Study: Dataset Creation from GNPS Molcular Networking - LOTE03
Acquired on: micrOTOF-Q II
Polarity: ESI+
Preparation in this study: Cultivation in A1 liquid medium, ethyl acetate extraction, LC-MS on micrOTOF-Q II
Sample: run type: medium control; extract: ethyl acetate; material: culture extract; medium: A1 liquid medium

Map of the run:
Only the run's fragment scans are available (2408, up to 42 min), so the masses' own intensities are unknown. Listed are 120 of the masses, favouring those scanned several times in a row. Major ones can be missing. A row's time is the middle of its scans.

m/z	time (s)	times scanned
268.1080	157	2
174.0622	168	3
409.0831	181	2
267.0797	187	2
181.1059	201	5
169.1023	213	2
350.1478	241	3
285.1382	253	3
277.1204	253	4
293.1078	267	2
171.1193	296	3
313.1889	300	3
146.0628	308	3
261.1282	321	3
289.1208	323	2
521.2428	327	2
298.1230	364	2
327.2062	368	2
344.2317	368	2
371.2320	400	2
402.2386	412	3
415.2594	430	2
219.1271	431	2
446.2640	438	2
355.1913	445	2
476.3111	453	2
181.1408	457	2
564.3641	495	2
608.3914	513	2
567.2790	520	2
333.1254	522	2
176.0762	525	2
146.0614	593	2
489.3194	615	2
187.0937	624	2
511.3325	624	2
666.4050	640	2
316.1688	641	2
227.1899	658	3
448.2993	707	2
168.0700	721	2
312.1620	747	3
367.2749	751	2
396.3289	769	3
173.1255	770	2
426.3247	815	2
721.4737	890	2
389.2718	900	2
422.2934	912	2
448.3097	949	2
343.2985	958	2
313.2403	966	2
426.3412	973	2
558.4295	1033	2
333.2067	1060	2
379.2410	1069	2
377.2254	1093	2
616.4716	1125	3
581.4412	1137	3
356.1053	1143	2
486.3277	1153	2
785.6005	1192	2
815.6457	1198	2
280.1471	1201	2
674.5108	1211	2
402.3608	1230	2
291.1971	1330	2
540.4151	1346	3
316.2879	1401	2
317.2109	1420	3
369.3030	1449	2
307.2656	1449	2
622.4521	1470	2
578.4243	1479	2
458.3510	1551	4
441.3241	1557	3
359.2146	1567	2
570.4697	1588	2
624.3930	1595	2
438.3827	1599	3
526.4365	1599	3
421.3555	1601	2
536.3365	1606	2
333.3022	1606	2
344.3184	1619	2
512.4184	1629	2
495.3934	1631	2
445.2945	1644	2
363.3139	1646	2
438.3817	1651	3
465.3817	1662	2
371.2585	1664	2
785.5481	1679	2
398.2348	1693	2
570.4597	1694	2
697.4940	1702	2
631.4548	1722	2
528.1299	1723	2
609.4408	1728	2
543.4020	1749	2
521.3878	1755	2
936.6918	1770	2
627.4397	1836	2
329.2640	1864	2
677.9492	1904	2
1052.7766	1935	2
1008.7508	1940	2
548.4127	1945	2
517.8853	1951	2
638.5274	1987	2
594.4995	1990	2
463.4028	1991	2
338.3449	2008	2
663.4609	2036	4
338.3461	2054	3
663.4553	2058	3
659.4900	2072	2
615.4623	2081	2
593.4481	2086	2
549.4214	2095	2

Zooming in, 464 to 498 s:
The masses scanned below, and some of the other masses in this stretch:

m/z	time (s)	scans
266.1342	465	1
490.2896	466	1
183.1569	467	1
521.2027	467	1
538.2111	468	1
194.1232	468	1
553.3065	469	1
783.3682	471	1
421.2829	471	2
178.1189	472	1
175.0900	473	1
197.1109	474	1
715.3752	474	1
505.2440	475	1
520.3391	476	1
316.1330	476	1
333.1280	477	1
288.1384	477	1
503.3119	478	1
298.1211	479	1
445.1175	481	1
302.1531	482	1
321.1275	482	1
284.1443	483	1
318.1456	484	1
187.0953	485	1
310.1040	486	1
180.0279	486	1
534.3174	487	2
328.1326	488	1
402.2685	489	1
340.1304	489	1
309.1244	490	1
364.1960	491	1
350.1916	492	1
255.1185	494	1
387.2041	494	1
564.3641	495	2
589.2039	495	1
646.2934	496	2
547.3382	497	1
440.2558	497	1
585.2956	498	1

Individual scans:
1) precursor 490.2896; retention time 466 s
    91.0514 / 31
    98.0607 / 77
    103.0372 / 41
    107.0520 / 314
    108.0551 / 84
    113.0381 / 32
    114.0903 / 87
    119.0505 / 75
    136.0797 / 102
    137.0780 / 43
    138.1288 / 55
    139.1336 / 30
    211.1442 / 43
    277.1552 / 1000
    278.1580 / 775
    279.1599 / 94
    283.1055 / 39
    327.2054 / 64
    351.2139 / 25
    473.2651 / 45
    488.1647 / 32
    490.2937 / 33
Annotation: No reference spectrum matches. No formula scored well. By mass alone: 138.1288 C9H16N+, 98.0607 C5H8NO+.

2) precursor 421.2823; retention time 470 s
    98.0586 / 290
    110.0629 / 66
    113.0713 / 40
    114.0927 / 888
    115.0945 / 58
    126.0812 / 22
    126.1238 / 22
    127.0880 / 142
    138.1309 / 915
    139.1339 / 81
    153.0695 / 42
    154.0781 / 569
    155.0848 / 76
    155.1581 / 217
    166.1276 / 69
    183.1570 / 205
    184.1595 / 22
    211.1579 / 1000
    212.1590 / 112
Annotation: Tentative composition C22H37N4O4+.

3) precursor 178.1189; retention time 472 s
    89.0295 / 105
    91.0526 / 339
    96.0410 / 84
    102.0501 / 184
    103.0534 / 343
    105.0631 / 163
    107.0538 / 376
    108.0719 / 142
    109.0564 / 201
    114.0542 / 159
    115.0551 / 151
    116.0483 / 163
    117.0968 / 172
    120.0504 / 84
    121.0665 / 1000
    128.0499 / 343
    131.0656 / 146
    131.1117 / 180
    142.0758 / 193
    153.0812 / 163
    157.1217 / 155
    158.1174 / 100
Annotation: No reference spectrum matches. No formula scored well.

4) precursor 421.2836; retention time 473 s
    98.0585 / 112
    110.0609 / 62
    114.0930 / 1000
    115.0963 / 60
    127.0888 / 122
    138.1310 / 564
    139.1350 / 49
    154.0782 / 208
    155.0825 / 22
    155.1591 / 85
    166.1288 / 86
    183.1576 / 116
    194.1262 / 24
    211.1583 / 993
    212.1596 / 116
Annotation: Tentative composition C22H37N4O4+. Some main peaks are unassigned, so the spectrum may be mixed.

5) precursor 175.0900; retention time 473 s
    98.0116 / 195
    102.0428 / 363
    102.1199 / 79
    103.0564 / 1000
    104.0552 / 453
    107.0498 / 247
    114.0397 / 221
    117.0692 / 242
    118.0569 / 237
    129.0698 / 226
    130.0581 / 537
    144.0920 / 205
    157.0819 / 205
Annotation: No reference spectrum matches. No formula scored well.

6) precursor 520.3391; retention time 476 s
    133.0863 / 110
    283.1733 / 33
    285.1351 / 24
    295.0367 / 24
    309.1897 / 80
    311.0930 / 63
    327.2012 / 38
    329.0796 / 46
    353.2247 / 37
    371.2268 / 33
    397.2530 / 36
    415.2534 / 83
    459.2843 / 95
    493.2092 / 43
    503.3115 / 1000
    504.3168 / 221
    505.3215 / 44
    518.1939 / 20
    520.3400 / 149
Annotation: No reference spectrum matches. No formula scored well. Neutral losses: NH3 to 503.3115.

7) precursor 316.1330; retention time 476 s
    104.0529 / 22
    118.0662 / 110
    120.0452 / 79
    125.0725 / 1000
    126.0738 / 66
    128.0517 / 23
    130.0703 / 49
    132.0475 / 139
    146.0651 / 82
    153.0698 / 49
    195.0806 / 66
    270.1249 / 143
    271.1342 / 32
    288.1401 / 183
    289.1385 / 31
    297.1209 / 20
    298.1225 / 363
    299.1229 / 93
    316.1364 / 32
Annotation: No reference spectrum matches. Ranked ion formulas (unconfirmed): C14H23NO5P+ 0.86. If right, neutral C14H22NO5P, [M+H]+. Under C14H23NO5P+: assigned product ions: 298.1225 C14H21NO4P+, 270.1249 C13H21NO3P+, 153.0698 C12H9+, 120.0452 C7H6NO+, 118.0662 C8H8N+. Neutral losses: CH2O2 to 270.1249.

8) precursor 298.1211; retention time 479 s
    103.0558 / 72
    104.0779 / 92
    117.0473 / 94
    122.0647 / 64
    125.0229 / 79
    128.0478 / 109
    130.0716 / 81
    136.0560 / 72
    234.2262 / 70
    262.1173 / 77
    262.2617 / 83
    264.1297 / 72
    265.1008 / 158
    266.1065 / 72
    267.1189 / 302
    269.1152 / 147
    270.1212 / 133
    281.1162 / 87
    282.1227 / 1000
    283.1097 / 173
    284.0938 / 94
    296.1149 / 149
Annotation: Tentative composition C16H16N3O3+.

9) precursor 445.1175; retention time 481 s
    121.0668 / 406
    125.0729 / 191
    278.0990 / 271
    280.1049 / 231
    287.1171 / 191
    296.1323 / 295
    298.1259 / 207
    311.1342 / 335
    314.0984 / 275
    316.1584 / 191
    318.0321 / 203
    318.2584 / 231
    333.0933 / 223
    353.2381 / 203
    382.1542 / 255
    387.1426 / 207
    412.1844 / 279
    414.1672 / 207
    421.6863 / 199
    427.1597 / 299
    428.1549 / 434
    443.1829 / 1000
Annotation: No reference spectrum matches. No formula scored well.

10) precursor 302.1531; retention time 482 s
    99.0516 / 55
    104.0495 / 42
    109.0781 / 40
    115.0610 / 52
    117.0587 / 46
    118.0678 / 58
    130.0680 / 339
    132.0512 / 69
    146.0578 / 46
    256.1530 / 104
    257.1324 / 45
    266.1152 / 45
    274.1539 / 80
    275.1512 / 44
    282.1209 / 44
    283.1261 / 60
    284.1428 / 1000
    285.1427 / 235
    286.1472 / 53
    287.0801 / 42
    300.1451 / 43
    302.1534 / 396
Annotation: C16H20N3O3+; most likely C16H19N3O3 as [M+H]+. No structure assigned.

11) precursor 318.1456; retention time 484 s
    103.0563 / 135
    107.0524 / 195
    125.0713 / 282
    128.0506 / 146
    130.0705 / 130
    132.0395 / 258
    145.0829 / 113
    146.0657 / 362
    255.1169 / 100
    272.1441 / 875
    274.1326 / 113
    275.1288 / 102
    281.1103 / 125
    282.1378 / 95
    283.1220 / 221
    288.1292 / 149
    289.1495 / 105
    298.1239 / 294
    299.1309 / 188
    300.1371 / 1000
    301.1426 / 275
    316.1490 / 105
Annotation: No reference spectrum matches. No formula scored well. By mass alone: 128.0506 C9H6N+.

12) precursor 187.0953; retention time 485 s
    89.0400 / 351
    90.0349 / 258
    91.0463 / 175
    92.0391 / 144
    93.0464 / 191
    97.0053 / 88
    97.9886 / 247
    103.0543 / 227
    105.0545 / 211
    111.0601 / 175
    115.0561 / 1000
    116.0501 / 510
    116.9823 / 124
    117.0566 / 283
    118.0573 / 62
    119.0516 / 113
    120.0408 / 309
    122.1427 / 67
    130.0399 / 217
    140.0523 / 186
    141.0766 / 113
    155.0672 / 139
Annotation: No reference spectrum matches. No formula scored well. Neutral losses: CH4O to 155.0672. By mass alone: 141.0766 C5H9N4O+, 105.0545 C4H9O3+, 90.0349 C6H4N+.

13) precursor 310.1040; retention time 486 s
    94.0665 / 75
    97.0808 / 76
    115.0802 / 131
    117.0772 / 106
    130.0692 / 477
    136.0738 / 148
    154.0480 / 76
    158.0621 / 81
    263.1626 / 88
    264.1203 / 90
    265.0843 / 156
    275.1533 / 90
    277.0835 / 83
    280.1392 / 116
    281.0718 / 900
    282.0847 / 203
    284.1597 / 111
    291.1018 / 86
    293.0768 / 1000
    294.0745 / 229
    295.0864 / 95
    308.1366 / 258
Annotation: Tentative composition C17H16N3OS+.

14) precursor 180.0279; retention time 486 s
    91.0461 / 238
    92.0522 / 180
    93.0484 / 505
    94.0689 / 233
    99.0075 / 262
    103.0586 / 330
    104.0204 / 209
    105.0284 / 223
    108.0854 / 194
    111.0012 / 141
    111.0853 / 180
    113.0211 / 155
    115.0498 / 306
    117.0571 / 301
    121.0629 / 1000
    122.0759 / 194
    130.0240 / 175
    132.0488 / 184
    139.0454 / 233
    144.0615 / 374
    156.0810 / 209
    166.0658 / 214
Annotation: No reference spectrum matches. No formula scored well. By mass alone: 115.0498 C4H7N2O2+, 99.0075 C4H3O3+.

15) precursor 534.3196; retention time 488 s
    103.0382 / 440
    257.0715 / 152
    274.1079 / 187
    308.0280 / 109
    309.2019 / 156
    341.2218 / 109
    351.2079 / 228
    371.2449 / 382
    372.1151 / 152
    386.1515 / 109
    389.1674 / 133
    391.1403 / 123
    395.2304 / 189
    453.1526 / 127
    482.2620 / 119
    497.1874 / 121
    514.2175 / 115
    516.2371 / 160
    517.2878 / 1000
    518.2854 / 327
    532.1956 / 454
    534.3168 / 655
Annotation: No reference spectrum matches. No formula scored well. Neutral losses: NH3 to 517.2878. By mass alone: 103.0382 C4H7O3+.

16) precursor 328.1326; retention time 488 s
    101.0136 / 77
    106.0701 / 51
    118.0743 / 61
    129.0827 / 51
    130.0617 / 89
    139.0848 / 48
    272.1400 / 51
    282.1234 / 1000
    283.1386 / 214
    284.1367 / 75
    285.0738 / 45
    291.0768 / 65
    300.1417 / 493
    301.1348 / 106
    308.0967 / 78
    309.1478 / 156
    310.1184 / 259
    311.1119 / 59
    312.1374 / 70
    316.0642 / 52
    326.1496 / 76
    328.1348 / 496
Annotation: C17H18N3O4+; most likely C17H17N3O4 as [M+H]+. No structure assigned. Confidence 0.82.
Peaks: 310.1184: C17H16N3O3+ (loss of H2O); 282.1234: C16H16N3O2+ (loss of CH2O2); 272.1400: C15H18N3O2+ (loss of C2O2); 130.0617: C4H8N3O2+ (loss of C13H10O2)

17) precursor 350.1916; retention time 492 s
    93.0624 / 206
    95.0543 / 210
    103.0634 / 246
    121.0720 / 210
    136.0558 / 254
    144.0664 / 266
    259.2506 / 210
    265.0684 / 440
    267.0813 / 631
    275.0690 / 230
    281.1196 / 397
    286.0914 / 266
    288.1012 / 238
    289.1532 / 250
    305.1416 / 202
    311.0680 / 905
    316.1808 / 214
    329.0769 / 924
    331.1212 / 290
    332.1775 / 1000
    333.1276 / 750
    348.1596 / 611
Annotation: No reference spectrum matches. No formula scored well. Neutral losses: H2O to 332.1775. By mass alone: 144.0664 C6H10NO3+.

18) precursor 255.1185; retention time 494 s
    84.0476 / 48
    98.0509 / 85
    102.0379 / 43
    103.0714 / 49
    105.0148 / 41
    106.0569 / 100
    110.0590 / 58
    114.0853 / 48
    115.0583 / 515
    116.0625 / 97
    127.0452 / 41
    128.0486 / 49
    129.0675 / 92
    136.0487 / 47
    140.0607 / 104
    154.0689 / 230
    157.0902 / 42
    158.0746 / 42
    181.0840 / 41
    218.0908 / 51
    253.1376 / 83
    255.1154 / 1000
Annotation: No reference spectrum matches. Ranked ion formulas (unconfirmed): C12H19N2O2S+ 0.14.

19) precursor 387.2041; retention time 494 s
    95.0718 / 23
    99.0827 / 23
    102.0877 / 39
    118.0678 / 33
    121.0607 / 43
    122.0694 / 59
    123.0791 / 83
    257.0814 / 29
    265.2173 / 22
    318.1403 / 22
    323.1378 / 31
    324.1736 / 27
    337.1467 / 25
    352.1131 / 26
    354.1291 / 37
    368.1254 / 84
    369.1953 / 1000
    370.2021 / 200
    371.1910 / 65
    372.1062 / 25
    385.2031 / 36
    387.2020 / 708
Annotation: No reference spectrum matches. Ranked ion formulas (unconfirmed): C20H27N4O4+ 0.10.

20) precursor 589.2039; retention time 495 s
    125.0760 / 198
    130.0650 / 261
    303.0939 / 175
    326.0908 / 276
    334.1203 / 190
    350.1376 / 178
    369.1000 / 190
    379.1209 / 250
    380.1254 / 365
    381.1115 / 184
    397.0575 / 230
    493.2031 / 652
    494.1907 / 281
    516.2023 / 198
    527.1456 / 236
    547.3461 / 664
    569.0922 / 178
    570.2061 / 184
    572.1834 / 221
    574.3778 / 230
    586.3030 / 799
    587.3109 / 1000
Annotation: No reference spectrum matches. No formula scored well. By mass alone: 130.0650 C9H8N+. Possible markers: 130.0650 (indole methylene).

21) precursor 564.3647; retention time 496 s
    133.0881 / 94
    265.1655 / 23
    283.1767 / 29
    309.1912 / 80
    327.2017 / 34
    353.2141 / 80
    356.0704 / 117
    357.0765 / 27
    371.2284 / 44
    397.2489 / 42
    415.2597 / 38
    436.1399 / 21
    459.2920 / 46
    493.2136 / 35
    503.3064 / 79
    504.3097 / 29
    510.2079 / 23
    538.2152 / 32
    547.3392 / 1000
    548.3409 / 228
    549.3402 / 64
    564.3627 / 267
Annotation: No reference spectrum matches. Ranked ion formulas (unconfirmed): C28H51N3NaO7+ 0.20.

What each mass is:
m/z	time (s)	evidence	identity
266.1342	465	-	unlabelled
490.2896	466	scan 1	unlabelled
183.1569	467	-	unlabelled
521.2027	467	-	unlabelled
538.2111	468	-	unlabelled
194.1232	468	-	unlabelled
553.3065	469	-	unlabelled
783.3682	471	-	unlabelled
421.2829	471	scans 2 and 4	tentatively C22H37N4O4+
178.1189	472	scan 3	unlabelled
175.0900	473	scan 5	unlabelled
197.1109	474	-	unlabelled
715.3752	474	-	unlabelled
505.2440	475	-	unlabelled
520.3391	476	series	probably a PEG-type polymer or detergent, in a series with steps of C2H4O
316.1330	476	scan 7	unlabelled
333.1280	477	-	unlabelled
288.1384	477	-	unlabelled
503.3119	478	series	probably a PEG-type polymer or detergent, in a series with steps of C2H4O
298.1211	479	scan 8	tentatively C16H16N3O3+
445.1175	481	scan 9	unlabelled
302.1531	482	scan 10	probably C16H19N3O3 [M+H]+
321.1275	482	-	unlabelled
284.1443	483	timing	probably [M+H-H2O]+ of the molecule that gives 302.1531 (C16H19N3O3)
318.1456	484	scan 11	unlabelled
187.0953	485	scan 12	unlabelled
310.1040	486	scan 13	tentatively C17H16N3OS+
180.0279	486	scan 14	unlabelled
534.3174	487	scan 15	unlabelled
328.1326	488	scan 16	probably C17H17N3O4 [M+H]+
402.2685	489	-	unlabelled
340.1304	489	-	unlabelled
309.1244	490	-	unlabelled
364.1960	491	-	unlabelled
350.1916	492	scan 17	unlabelled
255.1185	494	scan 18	unlabelled
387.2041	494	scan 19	unlabelled
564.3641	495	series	probably a PEG-type polymer or detergent, in a series with steps of C2H4O
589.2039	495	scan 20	unlabelled
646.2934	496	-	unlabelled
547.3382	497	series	probably a PEG-type polymer or detergent, in a series with steps of C2H4O
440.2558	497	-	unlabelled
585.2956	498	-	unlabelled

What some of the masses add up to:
- At 482 s, 2 masses probably come from one molecule, C16H19N3O3: 302.1531 [M+H]+ and 284.1443 [M+H-H2O]+.